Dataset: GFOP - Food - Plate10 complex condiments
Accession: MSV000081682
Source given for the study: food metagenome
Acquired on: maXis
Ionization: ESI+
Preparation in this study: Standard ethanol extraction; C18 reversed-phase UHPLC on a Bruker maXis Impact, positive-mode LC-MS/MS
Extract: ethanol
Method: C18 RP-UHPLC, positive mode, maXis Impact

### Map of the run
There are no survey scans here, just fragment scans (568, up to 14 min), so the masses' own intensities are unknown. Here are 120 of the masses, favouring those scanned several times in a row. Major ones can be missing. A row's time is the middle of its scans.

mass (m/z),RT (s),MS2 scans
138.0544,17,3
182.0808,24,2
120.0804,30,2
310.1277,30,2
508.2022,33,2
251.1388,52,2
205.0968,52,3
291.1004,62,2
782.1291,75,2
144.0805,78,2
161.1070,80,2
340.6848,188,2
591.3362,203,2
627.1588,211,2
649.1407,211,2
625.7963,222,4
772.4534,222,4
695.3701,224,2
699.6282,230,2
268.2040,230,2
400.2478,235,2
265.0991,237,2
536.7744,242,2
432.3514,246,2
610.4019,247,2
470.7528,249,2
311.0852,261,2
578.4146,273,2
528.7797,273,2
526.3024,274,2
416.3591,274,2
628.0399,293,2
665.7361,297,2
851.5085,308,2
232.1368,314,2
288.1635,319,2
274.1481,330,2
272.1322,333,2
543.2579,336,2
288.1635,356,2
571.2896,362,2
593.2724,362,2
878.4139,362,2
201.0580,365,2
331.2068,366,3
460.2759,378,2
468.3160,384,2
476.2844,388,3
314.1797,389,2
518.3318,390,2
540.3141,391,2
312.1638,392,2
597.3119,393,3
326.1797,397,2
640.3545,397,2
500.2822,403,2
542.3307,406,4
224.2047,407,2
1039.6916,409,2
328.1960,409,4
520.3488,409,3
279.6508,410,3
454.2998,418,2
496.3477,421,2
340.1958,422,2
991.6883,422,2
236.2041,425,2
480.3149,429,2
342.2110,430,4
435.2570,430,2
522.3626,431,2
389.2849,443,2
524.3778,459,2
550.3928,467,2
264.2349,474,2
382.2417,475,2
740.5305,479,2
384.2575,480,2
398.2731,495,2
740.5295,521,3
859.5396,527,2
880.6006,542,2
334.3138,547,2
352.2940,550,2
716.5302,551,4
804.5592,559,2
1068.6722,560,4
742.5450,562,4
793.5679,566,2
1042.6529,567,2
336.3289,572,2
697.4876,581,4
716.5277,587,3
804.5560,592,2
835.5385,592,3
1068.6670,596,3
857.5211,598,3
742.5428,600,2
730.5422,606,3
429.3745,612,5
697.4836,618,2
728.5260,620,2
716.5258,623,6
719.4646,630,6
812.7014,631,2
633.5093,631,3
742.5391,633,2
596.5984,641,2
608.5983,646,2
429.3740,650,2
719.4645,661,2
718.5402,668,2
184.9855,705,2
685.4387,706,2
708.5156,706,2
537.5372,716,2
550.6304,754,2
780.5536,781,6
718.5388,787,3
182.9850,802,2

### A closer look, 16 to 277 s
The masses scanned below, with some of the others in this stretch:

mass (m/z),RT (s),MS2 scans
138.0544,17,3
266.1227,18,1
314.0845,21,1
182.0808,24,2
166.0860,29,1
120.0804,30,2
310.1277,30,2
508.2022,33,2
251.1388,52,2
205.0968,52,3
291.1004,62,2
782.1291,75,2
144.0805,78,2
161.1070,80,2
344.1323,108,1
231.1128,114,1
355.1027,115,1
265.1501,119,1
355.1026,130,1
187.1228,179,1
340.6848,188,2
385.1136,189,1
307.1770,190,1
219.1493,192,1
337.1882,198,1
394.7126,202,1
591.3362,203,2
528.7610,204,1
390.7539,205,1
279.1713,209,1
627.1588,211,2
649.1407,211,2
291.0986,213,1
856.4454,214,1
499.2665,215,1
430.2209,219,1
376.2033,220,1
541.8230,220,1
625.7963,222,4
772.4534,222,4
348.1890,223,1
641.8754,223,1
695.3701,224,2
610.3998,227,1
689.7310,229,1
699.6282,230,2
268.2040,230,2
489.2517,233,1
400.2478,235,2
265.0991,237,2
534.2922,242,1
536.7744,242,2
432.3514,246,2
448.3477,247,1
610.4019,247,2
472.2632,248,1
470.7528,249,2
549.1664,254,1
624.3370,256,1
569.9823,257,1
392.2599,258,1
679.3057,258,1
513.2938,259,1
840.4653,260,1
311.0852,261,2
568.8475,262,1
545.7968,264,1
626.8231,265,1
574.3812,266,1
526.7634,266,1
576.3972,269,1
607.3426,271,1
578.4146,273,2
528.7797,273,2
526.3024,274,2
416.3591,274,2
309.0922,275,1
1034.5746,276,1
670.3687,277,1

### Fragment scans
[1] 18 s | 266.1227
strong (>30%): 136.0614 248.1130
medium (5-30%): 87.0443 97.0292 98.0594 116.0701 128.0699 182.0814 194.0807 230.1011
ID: Likely formula C10H19NO7 ([M+H]+, ion C10H20NO7+).
Ranked candidates for C10H19NO7 [M+H]+: 1-[(3-carboxypropyl)amino]-1-deoxy-fructofuranose, O=C(O)CCCNCC1(O)OC(CO)C(O)C1O (0.19); O=C(O)CCCNCC1(O)OCC(O)C(O)C1O (0.07); O=CC(NCCCC(=O)O)C(O)C(O)C(O)CO (in silico) (0.04); O=C(O)CCCNC1C(O)OC(CO)C(O)C1O (0.04); something else (0.66)
Annotated peaks: m/z 248.1130 C10H18NO6+ (loss of H2O); m/z 230.1011 C10H16NO5+ (loss of 2 H2O); m/z 194.0807 C10H12NO3+; m/z 182.0814 C9H12NO3+; m/z 136.0614 C4H10NO4+; m/z 128.0699 C6H10NO2+; m/z 116.0701 C5H10NO2+; m/z 98.0594 C5H8NO+; m/z 97.0292 C5H5O2+; m/z 87.0443 C4H7O2+

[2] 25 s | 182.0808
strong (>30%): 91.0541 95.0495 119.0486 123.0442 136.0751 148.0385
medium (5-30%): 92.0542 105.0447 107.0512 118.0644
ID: Likely Tyrosine, NC(Cc1ccc(O)cc1)C(=O)O (C9H11NO3, [M+H]+). Likely class: Carboxylic acids and derivatives.
Ranked candidates for C9H11NO3 [M+H]+: Tyrosine, NC(Cc1ccc(O)cc1)C(=O)O (0.88); something else (0.12)
Annotated peaks: m/z 148.0385 C8H6NO2+; m/z 136.0751 C8H10NO+ tyrosine immonium; m/z 123.0442 C7H7O2+ (loss of C2H5NO); m/z 119.0486 C8H7O+ (loss of CH5NO2); m/z 118.0644 C8H8N+ (loss of CH2O2 + H2O); m/z 95.0495 C6H7O+ (piece *c1ccc(O)cc1); m/z 91.0541 C7H7+ benzyl/tropylium

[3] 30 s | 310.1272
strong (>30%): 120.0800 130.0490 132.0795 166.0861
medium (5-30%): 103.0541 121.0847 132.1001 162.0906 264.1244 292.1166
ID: Tentative composition C15H20NO6+. This scan alone may not settle the call.
Ranked candidates for C15H21NO7 [M+H-H2O]+: O=CC(NC(Cc1ccccc1)C(=O)O)C(O)C(O)C(O)CO (0.20); something else (0.80)
Annotated peaks: m/z 292.1166 C15H18NO5+ (loss of H2O); m/z 264.1244 C14H18NO4+ (loss of CH2O2); m/z 166.0861 C9H12NO2+; m/z 162.0906 C10H12NO+; m/z 132.1001 C6H14NO2+; m/z 132.0795 C9H10N+; m/z 130.0490 C5H8NO3+; m/z 120.0800 C8H10N+; m/z 103.0541 C8H7+

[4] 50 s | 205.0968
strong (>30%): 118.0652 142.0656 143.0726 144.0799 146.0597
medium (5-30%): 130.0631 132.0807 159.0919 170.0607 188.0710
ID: Likely Tryptophan, NC(Cc1c[nH]c2ccccc12)C(=O)O (C11H12N2O2, [M+H]+). Likely class: Indoles and derivatives.
Ranked candidates for C11H12N2O2 [M+H]+: Tryptophan, NC(Cc1c[nH]c2ccccc12)C(=O)O (0.72); something else (0.28)
Annotated peaks: m/z 188.0710 C11H10NO2+ (loss of NH3); m/z 170.0607 C11H8NO+ (loss of H2O + NH3); m/z 159.0919 C10H11N2+ tryptophan immonium; m/z 146.0597 C9H8NO+ (loss of C2H5NO); m/z 144.0799 C10H10N+ (loss of CH3NO2); m/z 142.0656 C10H8N+ (loss of CH5NO2); m/z 132.0807 C9H10N+ (piece *Cc1c[nH]c2ccccc12); m/z 118.0652 C8H8N+ (piece *c1c[nH]c2ccccc12)

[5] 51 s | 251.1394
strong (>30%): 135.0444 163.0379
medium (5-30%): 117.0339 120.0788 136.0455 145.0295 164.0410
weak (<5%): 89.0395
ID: Likely Caffeoyl putrescin, NCCCCNC(=O)C=Cc1ccc(O)c(O)c1 (C13H18N2O3, [M+H]+). Likely class: Cinnamic acids and derivatives.
Ranked candidates for C13H18N2O3 [M+H]+: Caffeoyl putrescin, NCCCCNC(=O)C=Cc1ccc(O)c(O)c1 (0.88); something else (0.12)
Annotated peaks: m/z 163.0379 C9H7O3+ caffeoyl acylium; m/z 135.0444 C8H7O2+ (piece *C=Cc1ccc(O)c(O)c1); m/z 117.0339 C8H5O+; m/z 89.0395 C7H5+

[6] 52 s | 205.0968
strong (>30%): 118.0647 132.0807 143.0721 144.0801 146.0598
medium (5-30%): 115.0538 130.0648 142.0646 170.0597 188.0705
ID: Likely Tryptophan, NC(Cc1c[nH]c2ccccc12)C(=O)O (C11H12N2O2, [M+H]+). Likely class: Indoles and derivatives.
Ranked candidates for C11H12N2O2 [M+H]+: Tryptophan, NC(Cc1c[nH]c2ccccc12)C(=O)O (0.72); something else (0.28)
Annotated peaks: m/z 188.0705 C11H10NO2+ (loss of NH3); m/z 170.0597 C11H8NO+ (loss of H2O + NH3); m/z 146.0598 C9H8NO+ (loss of C2H5NO); m/z 144.0801 C10H10N+ (loss of CH3NO2); m/z 142.0646 C10H8N+ (loss of CH5NO2); m/z 132.0807 C9H10N+ (piece *Cc1c[nH]c2ccccc12); m/z 130.0648 C9H8N+ indolylmethyl (quinolinium); m/z 118.0647 C8H8N+ (piece *c1c[nH]c2ccccc12); m/z 115.0538 C9H7+ (loss of C2H6N2O2)

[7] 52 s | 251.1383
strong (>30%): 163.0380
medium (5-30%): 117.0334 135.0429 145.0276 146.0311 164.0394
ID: Likely Caffeoyl putrescin, NCCCCNC(=O)C=Cc1ccc(O)c(O)c1 (C13H18N2O3, [M+H]+). Likely class: Cinnamic acids and derivatives.
Ranked candidates for C13H18N2O3 [M+H]+: Caffeoyl putrescin, NCCCCNC(=O)C=Cc1ccc(O)c(O)c1 (0.88); something else (0.12)
Annotated peaks: m/z 163.0380 C9H7O3+ caffeoyl acylium; m/z 135.0429 C8H7O2+ (piece *C=Cc1ccc(O)c(O)c1); m/z 117.0334 C8H5O+

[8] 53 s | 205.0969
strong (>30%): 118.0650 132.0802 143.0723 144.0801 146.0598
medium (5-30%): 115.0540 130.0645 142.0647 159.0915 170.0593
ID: Likely Tryptophan, NC(Cc1c[nH]c2ccccc12)C(=O)O (C11H12N2O2, [M+H]+). Likely class: Indoles and derivatives.
Ranked candidates for C11H12N2O2 [M+H]+: Tryptophan, NC(Cc1c[nH]c2ccccc12)C(=O)O (0.72); something else (0.28)
Annotated peaks: m/z 170.0593 C11H8NO+ (loss of H2O + NH3); m/z 159.0915 C10H11N2+ tryptophan immonium; m/z 146.0598 C9H8NO+ (loss of C2H5NO); m/z 144.0801 C10H10N+ (loss of CH3NO2); m/z 142.0647 C10H8N+ (loss of CH5NO2); m/z 132.0802 C9H10N+ (piece *Cc1c[nH]c2ccccc12); m/z 130.0645 C9H8N+ indolylmethyl (quinolinium); m/z 118.0650 C8H8N+ (piece *c1c[nH]c2ccccc12); m/z 115.0540 C9H7+ (loss of C2H6N2O2)

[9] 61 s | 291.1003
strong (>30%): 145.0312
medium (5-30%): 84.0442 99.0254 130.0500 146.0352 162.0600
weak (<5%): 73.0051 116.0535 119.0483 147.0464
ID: [M+H]+ of C11H18N2O5S; best candidate, uncertain: CC=CSCC(NC(=O)CCC(N)C(=O)O)C(=O)O. Likely class: Carboxylic acids and derivatives.
Ranked candidates for C11H18N2O5S [M+H]+: CC=CSCC(NC(=O)CCC(N)C(=O)O)C(=O)O (0.64); something else (0.36)
Annotated peaks: m/z 162.0600 C6H12NO2S+; m/z 145.0312 C6H9O2S+; m/z 130.0500 C5H8NO3+; m/z 99.0254 C5H7S+; m/z 84.0442 C4H6NO+

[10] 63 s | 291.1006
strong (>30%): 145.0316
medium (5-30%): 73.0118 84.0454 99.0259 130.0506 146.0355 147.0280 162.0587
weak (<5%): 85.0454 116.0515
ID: [M+H]+ of C11H18N2O5S; best candidate, uncertain: CC=CSCC(NC(=O)CCC(N)C(=O)O)C(=O)O. Likely class: Carboxylic acids and derivatives.
Ranked candidates for C11H18N2O5S [M+H]+: CC=CSCC(NC(=O)CCC(N)C(=O)O)C(=O)O (0.64); something else (0.36)
Annotated peaks: m/z 162.0587 C6H12NO2S+; m/z 145.0316 C6H9O2S+; m/z 130.0506 C5H8NO3+; m/z 116.0515 C5H10NS+; m/z 99.0259 C5H7S+; m/z 84.0454 C4H6NO+; m/z 73.0118 C3H5S+

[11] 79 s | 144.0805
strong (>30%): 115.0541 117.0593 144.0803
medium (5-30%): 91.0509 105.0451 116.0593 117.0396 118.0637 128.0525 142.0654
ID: The ion is C10H10N+.

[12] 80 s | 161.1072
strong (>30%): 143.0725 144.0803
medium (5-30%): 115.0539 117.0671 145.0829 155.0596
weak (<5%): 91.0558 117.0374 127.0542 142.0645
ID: Likely Tryptamine, NCCc1c[nH]c2ccccc12 (C10H12N2, [M+H]+). Likely class: Indoles and derivatives.
Ranked candidates for C10H12N2 [M+H]+: Tryptamine, NCCc1c[nH]c2ccccc12 (0.83); something else (0.17)
Annotated peaks: m/z 144.0803 C10H10N+ (loss of NH3); m/z 115.0539 C9H7+ (loss of CH6N2); m/z 91.0558 C7H7+ (loss of C3H6N2)

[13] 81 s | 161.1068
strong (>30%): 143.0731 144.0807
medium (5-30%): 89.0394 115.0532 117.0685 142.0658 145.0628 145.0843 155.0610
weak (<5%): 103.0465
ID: Likely Tryptamine, NCCc1c[nH]c2ccccc12 (C10H12N2, [M+H]+). Likely class: Indoles and derivatives.
Ranked candidates for C10H12N2 [M+H]+: Tryptamine, NCCc1c[nH]c2ccccc12 (0.81); something else (0.19)
Annotated peaks: m/z 144.0807 C10H10N+ (loss of NH3); m/z 117.0685 C9H9+ (loss of CH4N2); m/z 115.0532 C9H7+ (loss of CH6N2); m/z 89.0394 C7H5+ (loss of C3H8N2)

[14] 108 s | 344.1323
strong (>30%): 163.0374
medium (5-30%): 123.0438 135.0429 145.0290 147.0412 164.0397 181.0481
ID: Likely formula C15H18O8 ([M+NH4]+, ion C15H22NO8+).
Annotated peaks: m/z 181.0481 C9H9O4+; m/z 163.0374 C9H7O3+; m/z 145.0290 C9H5O2+; m/z 135.0429 C8H7O2+; m/z 123.0438 C7H7O2+

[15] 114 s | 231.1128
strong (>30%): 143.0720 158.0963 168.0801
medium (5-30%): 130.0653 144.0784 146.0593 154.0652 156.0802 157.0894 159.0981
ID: Likely Tetrahydroharman-3-carboxylic acid, CC1NC(C(=O)O)Cc2c1[nH]c1ccccc21 (C13H14N2O2, [M+H]+). Likely class: Harmala alkaloids.
Ranked candidates for C13H14N2O2 [M+H]+: Tetrahydroharman-3-carboxylic acid, CC1NC(C(=O)O)Cc2c1[nH]c1ccccc21 (0.73); CC1c2c([nH]c3ccccc23)CNC1C(=O)O (0.04); something else (0.23)
Annotated peaks: m/z 168.0801 C12H10N+ (loss of CH5NO2); m/z 158.0963 C11H12N+ (loss of C2H3NO2); m/z 156.0802 C11H10N+ (loss of C2H5NO2); m/z 154.0652 C11H8N+ (loss of C2H7NO2); m/z 146.0593 C9H8NO+ (loss of C4H7NO); m/z 130.0653 C9H8N+ indolylmethyl (quinolinium)

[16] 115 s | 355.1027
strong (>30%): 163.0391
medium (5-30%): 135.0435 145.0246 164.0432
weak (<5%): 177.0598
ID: [M+H]+ of C16H18O9; best candidate, uncertain: Chlorogenic Acid, O=C(C=Cc1ccc(O)c(O)c1)OC1CC(O)(C(=O)O)CC(O)C1O. Likely class: Cinnamic acids and derivatives.
Ranked candidates for C16H18O9 [M+H]+: Chlorogenic Acid, O=C(C=Cc1ccc(O)c(O)c1)OC1CC(O)(C(=O)O)CC(O)C1O (0.67); Cryptochlorogenic acid, O=C(C=Cc1ccc(O)c(O)c1)OC1C(O)CC(O)(C(=O)O)CC1O (0.04); something else (0.29)
Annotated peaks: m/z 163.0391 C9H7O3+; m/z 135.0435 C8H7O2+

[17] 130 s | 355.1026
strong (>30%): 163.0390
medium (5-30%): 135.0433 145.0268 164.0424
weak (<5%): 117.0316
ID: [M+H]+ of C16H18O9; best candidate, uncertain: Chlorogenic Acid, O=C(C=Cc1ccc(O)c(O)c1)OC1CC(O)(C(=O)O)CC(O)C1O. Likely class: Cinnamic acids and derivatives.
Ranked candidates for C16H18O9 [M+H]+: Chlorogenic Acid, O=C(C=Cc1ccc(O)c(O)c1)OC1CC(O)(C(=O)O)CC(O)C1O (0.67); Cryptochlorogenic acid, O=C(C=Cc1ccc(O)c(O)c1)OC1C(O)CC(O)(C(=O)O)CC1O (0.04); something else (0.29)
Annotated peaks: m/z 163.0390 C9H7O3+; m/z 145.0268 C9H5O2+; m/z 135.0433 C8H7O2+

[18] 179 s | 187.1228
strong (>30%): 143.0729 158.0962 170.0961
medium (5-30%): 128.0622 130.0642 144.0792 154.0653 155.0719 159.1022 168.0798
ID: [M+H]+ of C12H14N2; best candidate, uncertain: Tetrahydroharman, CC1NCCc2c1[nH]c1ccccc21.
Ranked candidates for C12H14N2 [M+H]+: Tetrahydroharman, CC1NCCc2c1[nH]c1ccccc21 (0.63); 1-methyl-2,3,4,5-tetrahydro-1H-pyrido[4,3-b]indole, CC1NCCc2[nH]c3ccccc3c21 (0.06); something else (0.31)
Annotated peaks: m/z 170.0961 C12H12N+ (loss of NH3); m/z 158.0962 C11H12N+ (loss of CH3N); m/z 130.0642 C9H8N+ (loss of C3H7N)

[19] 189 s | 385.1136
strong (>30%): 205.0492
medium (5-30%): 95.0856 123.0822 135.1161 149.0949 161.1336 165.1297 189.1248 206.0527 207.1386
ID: Tentative composition C17H21O10+.
Annotated peaks: m/z 207.1386 C13H19O2+; m/z 205.0492 C11H9O4+; m/z 161.1336 C12H17+; m/z 149.0949 C10H13O+; m/z 135.1161 C10H15+; m/z 123.0822 C8H11O+; m/z 95.0856 C7H11+

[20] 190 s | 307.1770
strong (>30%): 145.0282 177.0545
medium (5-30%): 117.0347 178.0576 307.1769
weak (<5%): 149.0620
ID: Likely Feruloyl agmatine, COc1cc(C=CC(=O)NCCCCNC(=N)N)ccc1O (C15H22N4O3, [M+H]+). Likely class: Cinnamic acids and derivatives. This scan alone may not settle the call.
Ranked candidates for C15H22N4O3 [M+H]+: Feruloyl agmatine, COc1cc(C=CC(=O)NCCCCNC(=N)N)ccc1O (0.76); something else (0.24)
Annotated peaks: m/z 307.1769 precursor; m/z 177.0545 C10H9O3+ feruloyl acylium; m/z 145.0282 C9H5O2+; m/z 117.0347 C8H5O+

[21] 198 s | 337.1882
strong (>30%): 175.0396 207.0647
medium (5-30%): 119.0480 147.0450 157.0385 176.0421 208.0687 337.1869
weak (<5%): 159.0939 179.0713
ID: [M+H]+ of C16H24N4O4; best candidate, uncertain: Sinapoylagmatine, COc1cc(C=CC(=O)NCCCCN=C(N)N)cc(OC)c1O. Likely class: Cinnamic acids and derivatives.
Ranked candidates for C16H24N4O4 [M+H]+: Sinapoylagmatine, COc1cc(C=CC(=O)NCCCCN=C(N)N)cc(OC)c1O (0.66); something else (0.34)
Annotated peaks: m/z 337.1869 precursor; m/z 207.0647 C11H11O4+; m/z 175.0396 C10H7O3+; m/z 157.0385 C9H5N2O+; m/z 147.0450 C9H7O2+; m/z 119.0480 C8H7O+

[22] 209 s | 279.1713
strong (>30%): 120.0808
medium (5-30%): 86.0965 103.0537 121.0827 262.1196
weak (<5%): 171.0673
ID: Tentatively H-Phe-Leu-OH, CC(C)CC(NC(=O)C(N)Cc1ccccc1)C(=O)O or a related isomer (C15H22N2O3, [M+H]+). Likely class: Carboxylic acids and derivatives.
Annotated peaks: m/z 120.0808 C8H10N+; m/z 103.0537 C8H7+; m/z 86.0965 C5H12N+

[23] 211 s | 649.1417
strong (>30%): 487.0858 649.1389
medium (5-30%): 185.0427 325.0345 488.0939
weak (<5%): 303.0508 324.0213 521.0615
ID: Tentatively q-Gal-glu, O=c1c(OC2OC(CO)C(O)C(O)C2O)c(-c2ccc(O)c(O)c2)oc2cc(OC3OC(CO)C(O)C(O)C3O)cc(O)c12 or a related isomer (C27H30O17, [M+Na]+). Likely class: Flavonoids.
Annotated peaks: m/z 649.1389 precursor; m/z 521.0615 C22H17O15+; m/z 487.0858 C21H20NaO12+

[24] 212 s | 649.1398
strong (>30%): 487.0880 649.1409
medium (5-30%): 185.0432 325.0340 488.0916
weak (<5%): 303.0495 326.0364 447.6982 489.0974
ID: Tentatively q-Gal-glu, O=c1c(OC2OC(CO)C(O)C(O)C2O)c(-c2ccc(O)c(O)c2)oc2cc(OC3OC(CO)C(O)C(O)C3O)cc(O)c12 or a related isomer (C27H30O17, [M+Na]+). Likely class: Flavonoids.

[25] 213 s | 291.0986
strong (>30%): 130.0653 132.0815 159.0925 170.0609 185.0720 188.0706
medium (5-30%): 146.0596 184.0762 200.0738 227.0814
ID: [M+H]+ of C14H14N2O5; best candidate, uncertain: Malonyltryptophan, O=C(O)CC(=O)NC(Cc1c[nH]c2ccccc12)C(=O)O. Likely class: Carboxylic acids and derivatives.
Ranked candidates for C14H14N2O5 [M+H]+: Malonyltryptophan, O=C(O)CC(=O)NC(Cc1c[nH]c2ccccc12)C(=O)O (0.66); something else (0.34)
Annotated peaks: m/z 227.0814 C13H11N2O2+ (loss of CH2O2 + H2O); m/z 188.0706 C11H10NO2+; m/z 185.0720 C11H9N2O+; m/z 184.0762 C12H10NO+; m/z 170.0609 C11H8NO+; m/z 159.0925 C10H11N2+; m/z 146.0596 C9H8NO+; m/z 132.0815 C9H10N+; m/z 130.0653 C9H8N+

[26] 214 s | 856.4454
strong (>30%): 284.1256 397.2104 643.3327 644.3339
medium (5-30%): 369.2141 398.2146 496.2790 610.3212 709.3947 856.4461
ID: Likely formula C37H61N9O14 ([M+H]+, ion C37H62N9O14+). This scan alone may not settle the call.

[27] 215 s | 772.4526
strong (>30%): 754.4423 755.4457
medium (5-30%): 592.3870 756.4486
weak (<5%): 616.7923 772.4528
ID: Likely formula C39H65NO14 ([M+H]+, ion C39H66NO14+).
Annotated peaks: m/z 772.4528 precursor; m/z 754.4423 C39H64NO13+ (loss of H2O); m/z 592.3870 C33H54NO8+

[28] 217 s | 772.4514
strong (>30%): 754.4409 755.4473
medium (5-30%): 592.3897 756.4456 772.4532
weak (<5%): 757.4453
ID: Likely formula C39H65NO14 ([M+H]+, ion C39H66NO14+).
Annotated peaks: m/z 772.4532 precursor; m/z 754.4409 C39H64NO13+ (loss of H2O); m/z 592.3897 C33H54NO8+

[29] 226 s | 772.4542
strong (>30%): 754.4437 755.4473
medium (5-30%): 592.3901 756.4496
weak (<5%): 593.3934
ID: Likely formula C39H65NO14 ([M+H]+, ion C39H66NO14+).
Annotated peaks: m/z 754.4437 C39H64NO13+ (loss of H2O); m/z 592.3901 C33H54NO8+

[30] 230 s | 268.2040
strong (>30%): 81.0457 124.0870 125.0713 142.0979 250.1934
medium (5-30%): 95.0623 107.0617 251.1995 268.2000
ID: [M+H]+ of C14H25N3O2; best candidate, uncertain: CCCCCCCC(=O)NC(CO)Cc1cnc[nH]1. Likely class: Fatty Acyls.
Ranked candidates for C14H25N3O2 [M+H]+: CCCCCCCC(=O)NC(CO)Cc1cnc[nH]1 (0.64); something else (0.36)
Annotated peaks: m/z 268.2000 precursor; m/z 250.1934 C14H24N3O+ (loss of H2O); m/z 142.0979 C6H12N3O+; m/z 125.0713 C6H9N2O+; m/z 124.0870 C6H10N3+; m/z 107.0617 C6H7N2+; m/z 95.0623 C5H7N2+; m/z 81.0457 C4H5N2+

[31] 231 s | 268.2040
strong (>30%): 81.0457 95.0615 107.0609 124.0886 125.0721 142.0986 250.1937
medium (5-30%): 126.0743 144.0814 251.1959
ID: [M+H]+ of C14H25N3O2; best candidate, uncertain: CCCCCCCC(=O)NC(CO)Cc1cnc[nH]1. Likely class: Fatty Acyls.
Ranked candidates for C14H25N3O2 [M+H]+: CCCCCCCC(=O)NC(CO)Cc1cnc[nH]1 (0.64); something else (0.36)
Annotated peaks: m/z 250.1937 C14H24N3O+ (loss of H2O); m/z 144.0814 C10H10N+; m/z 142.0986 C6H12N3O+; m/z 125.0721 C6H9N2O+; m/z 107.0609 C6H7N2+; m/z 95.0615 C5H7N2+; m/z 81.0457 C4H5N2+

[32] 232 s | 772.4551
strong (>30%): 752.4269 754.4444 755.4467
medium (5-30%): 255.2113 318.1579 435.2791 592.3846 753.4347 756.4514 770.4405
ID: Likely formula C39H65NO14 ([M+H]+, ion C39H66NO14+).
Annotated peaks: m/z 754.4444 C39H64NO13+ (loss of H2O); m/z 592.3846 C33H54NO8+; m/z 435.2791 C25H39O6+; m/z 318.1579 C14H24NO7+; m/z 255.2113 C19H27+

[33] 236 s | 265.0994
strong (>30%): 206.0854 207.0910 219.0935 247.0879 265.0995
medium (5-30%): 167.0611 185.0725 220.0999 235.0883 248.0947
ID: Likely Perlolyrine, OCc1ccc(-c2nccc3c2[nH]c2ccccc23)o1 (C16H12N2O2, [M+H]+).
Ranked candidates for C16H12N2O2 [M+H]+: Perlolyrine, OCc1ccc(-c2nccc3c2[nH]c2ccccc23)o1 (0.74); something else (0.26)
Annotated peaks: m/z 265.0995 precursor; m/z 247.0879 C16H11N2O+ (loss of H2O); m/z 235.0883 C15H11N2O+ (loss of CH2O); m/z 219.0935 C15H11N2+ (loss of CH2O2); m/z 185.0725 C11H9N2O+ (loss of C5H4O); m/z 167.0611 C11H7N2+ (piece *c1nccc2c1[nH]c1ccccc12)

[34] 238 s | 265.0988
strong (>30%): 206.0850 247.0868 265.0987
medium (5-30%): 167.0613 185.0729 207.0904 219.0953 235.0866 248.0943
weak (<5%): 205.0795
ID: Likely Perlolyrine, OCc1ccc(-c2nccc3c2[nH]c2ccccc23)o1 (C16H12N2O2, [M+H]+).
Ranked candidates for C16H12N2O2 [M+H]+: Perlolyrine, OCc1ccc(-c2nccc3c2[nH]c2ccccc23)o1 (0.74); something else (0.26)
Annotated peaks: m/z 265.0987 precursor; m/z 247.0868 C16H11N2O+ (loss of H2O); m/z 235.0866 C15H11N2O+ (loss of CH2O); m/z 185.0729 C11H9N2O+ (loss of C5H4O); m/z 167.0613 C11H7N2+ (piece *c1nccc2c1[nH]c1ccccc12)

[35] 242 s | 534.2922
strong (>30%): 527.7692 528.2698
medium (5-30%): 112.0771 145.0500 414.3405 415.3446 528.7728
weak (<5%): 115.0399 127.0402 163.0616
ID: Tentative composition C25H44NO11+. Much of the strong signal is not assigned to this ion.

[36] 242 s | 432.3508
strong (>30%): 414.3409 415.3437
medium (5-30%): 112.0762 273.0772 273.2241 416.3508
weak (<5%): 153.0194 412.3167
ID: Tentatively CC1CNC2C(C)C3C(CC4C5CCC6CC(O)CCC6(C)C5CCC43C)OC2(O)C1 or a related isomer (C27H45NO3, [M+H]+). Likely class: Steroids and steroid derivatives.
Ranked candidates for C27H45NO3 [M+H]+: CC1CNC2C(C)C3C(CC4C5CCC6CC(O)CCC6(C)C5CCC43C)OC2(O)C1 (0.35); CC1CNC2(CC1O)OC1CC3C4CCC5CC(O)CCC5(C)C4CCC3(C)C1C2C (0.06); Peimine, CC1CCC2N(C1)CC1C3CC4C(CC(O)C5CC(O)CCC54C)C3CCC1C2(C)O (0.03); something else (0.56)
Annotated peaks: m/z 414.3409 C27H44NO2+ (loss of H2O); m/z 273.2241 C19H29O+; m/z 112.0762 C6H10NO+

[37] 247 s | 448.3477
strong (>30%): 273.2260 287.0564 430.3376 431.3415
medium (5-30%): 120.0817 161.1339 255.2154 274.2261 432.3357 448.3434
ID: The ion is C27H46NO4+.

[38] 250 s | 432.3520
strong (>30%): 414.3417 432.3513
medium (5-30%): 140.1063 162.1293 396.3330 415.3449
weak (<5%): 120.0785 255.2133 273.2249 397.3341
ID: The ion is C27H46NO3+. This scan alone may not settle the call.

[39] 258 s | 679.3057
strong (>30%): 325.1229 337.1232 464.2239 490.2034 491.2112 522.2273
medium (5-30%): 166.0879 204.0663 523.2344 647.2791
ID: [M+H]+ of C35H42N4O10; best candidate, uncertain: Hv-NCC-1, COC(=O)C1C(=O)c2c([nH]c(Cc3[nH]c(C=O)c(C)c3CCO)c2C)C1c1[nH]c(CC2NC(=O)C(C(O)CO)=C2C)c(C)c1CCC(=O)O. Likely class: Tetrapyrroles and derivatives.
Ranked candidates for C35H42N4O10 [M+H]+: Hv-NCC-1, COC(=O)C1C(=O)c2c([nH]c(Cc3[nH]c(C=O)c(C)c3CCO)c2C)C1c1[nH]c(CC2NC(=O)C(C(O)CO)=C2C)c(C)c1CCC(=O)O (0.65); something else (0.35)
Annotated peaks: m/z 204.0663 C11H10NO3+; m/z 166.0879 C9H12NO2+

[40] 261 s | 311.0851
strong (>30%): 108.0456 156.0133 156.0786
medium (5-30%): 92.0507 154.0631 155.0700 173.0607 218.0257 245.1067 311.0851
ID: [M+H]+ of C12H14N4O4S; best candidate, uncertain: Sulfadimethoxine, COc1cc(NS(=O)(=O)c2ccc(N)cc2)nc(OC)n1. Likely class: Benzene and substituted derivatives. This scan alone may not settle the call.
Ranked candidates for C12H14N4O4S [M+H]+: Sulfadimethoxine, COc1cc(NS(=O)(=O)c2ccc(N)cc2)nc(OC)n1 (0.67); sulphamoprine, COc1cc(OC)nc(NS(=O)(=O)c2ccc(N)cc2)n1 (0.08); Sulfadoxine, COc1ncnc(NS(=O)(=O)c2ccc(N)cc2)c1OC (0.04); something else (0.21)
Annotated peaks: m/z 218.0257 C11H8NO2S+ (loss of CH7N3O2); m/z 155.0700 C8H11O3+; m/z 108.0456 C6H6NO+; m/z 92.0507 C6H6N+

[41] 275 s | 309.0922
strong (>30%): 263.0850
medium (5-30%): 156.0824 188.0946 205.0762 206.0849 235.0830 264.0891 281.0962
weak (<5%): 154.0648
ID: The ion is C17H13N2O4+.

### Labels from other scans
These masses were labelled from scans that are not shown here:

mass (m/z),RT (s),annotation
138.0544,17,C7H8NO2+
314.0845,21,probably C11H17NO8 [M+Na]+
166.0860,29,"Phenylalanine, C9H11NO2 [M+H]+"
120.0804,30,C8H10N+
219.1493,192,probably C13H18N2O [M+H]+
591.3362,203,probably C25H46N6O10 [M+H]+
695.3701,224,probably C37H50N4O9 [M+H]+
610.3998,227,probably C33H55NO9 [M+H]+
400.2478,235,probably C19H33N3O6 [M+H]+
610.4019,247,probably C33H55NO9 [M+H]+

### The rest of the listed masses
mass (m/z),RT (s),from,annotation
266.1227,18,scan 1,probably C10H19NO7 [M+H]+
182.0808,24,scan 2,"likely Tyrosine, C9H11NO3 [M+H]+"
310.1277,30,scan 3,tentatively C15H20NO6+
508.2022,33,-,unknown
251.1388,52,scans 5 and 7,"likely Caffeoyl putrescin, C13H18N2O3 [M+H]+"
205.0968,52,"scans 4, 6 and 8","likely Tryptophan, C11H12N2O2 [M+H]+"
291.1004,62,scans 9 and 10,"tentatively CC=CSCC(NC(=O)CCC(N)C(=O)O)C(=O)O, C11H18N2O5S [M+H]+"
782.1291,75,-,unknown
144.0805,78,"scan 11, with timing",probably [M+H-NH3]+ of the molecule that gives 161.1070 (likely Tryptamine)
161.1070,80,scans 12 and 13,"likely Tryptamine, C10H12N2 [M+H]+"
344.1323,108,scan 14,probably C15H18O8 [M+NH4]+
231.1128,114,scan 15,"likely Tetrahydroharman-3-carboxylic acid, C13H14N2O2 [M+H]+"
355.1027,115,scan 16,"tentatively Chlorogenic Acid, C16H18O9 [M+H]+"
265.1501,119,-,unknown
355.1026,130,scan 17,"tentatively Chlorogenic Acid, C16H18O9 [M+H]+"
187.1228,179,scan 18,"tentatively Tetrahydroharman, C12H14N2 [M+H]+"
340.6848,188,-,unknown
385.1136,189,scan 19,tentatively C17H21O10+
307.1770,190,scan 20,"likely Feruloyl agmatine, C15H22N4O3 [M+H]+"
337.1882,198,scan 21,"tentatively Sinapoylagmatine, C16H24N4O4 [M+H]+"
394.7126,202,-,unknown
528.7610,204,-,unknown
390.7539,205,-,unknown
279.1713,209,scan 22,"tentatively H-Phe-Leu-OH or an isomer, C15H22N2O3 [M+H]+"
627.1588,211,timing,probably [M+H]+ of the molecule that gives 649.1407 (tentatively q-Gal-glu or an isomer)
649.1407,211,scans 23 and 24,"tentatively q-Gal-glu or an isomer, C27H30O17 [M+Na]+"
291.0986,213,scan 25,"tentatively Malonyltryptophan, C14H14N2O5 [M+H]+"
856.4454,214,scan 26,probably C37H61N9O14 [M+H]+
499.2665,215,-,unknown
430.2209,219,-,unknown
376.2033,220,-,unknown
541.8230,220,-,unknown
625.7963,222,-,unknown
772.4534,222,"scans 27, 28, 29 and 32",probably C39H65NO14 [M+H]+
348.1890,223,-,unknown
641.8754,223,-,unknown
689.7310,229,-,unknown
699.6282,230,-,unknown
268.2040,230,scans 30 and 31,"tentatively CCCCCCCC(=O)NC(CO)Cc1cnc[nH]1, C14H25N3O2 [M+H]+"
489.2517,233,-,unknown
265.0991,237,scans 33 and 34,"likely Perlolyrine, C16H12N2O2 [M+H]+"
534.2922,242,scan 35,tentatively C25H44NO11+ (the spectrum may be mixed)
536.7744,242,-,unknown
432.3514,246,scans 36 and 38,"tentatively CC1CNC2C(C)C3C(CC4C5CCC6CC(O)CCC6(C)C5CCC43C)OC2(O)C1 or an isomer, C27H45NO3 [M+H]+"
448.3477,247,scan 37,probably C27H46NO4+
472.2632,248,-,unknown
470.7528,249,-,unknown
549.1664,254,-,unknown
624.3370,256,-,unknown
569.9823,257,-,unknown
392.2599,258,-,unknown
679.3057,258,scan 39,"tentatively Hv-NCC-1, C35H42N4O10 [M+H]+"
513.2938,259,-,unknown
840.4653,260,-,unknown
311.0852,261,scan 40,"tentatively Sulfadimethoxine, C12H14N4O4S [M+H]+, often an added standard"
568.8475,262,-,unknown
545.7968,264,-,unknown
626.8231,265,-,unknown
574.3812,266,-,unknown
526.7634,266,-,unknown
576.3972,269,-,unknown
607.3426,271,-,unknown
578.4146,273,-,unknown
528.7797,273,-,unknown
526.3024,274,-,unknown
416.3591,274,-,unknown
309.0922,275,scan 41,probably C17H13N2O4+
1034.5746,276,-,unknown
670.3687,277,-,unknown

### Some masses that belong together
- At 80 s, 2 masses probably come from one molecule, likely Tryptamine (C10H12N2): 161.1070 [M+H]+ and 144.0805 [M+H-NH3]+.
- At 211 s, 2 masses probably come from one molecule, tentatively q-Gal-glu or an isomer (C27H30O17): 649.1407 [M+Na]+ and 627.1588 [M+H]+.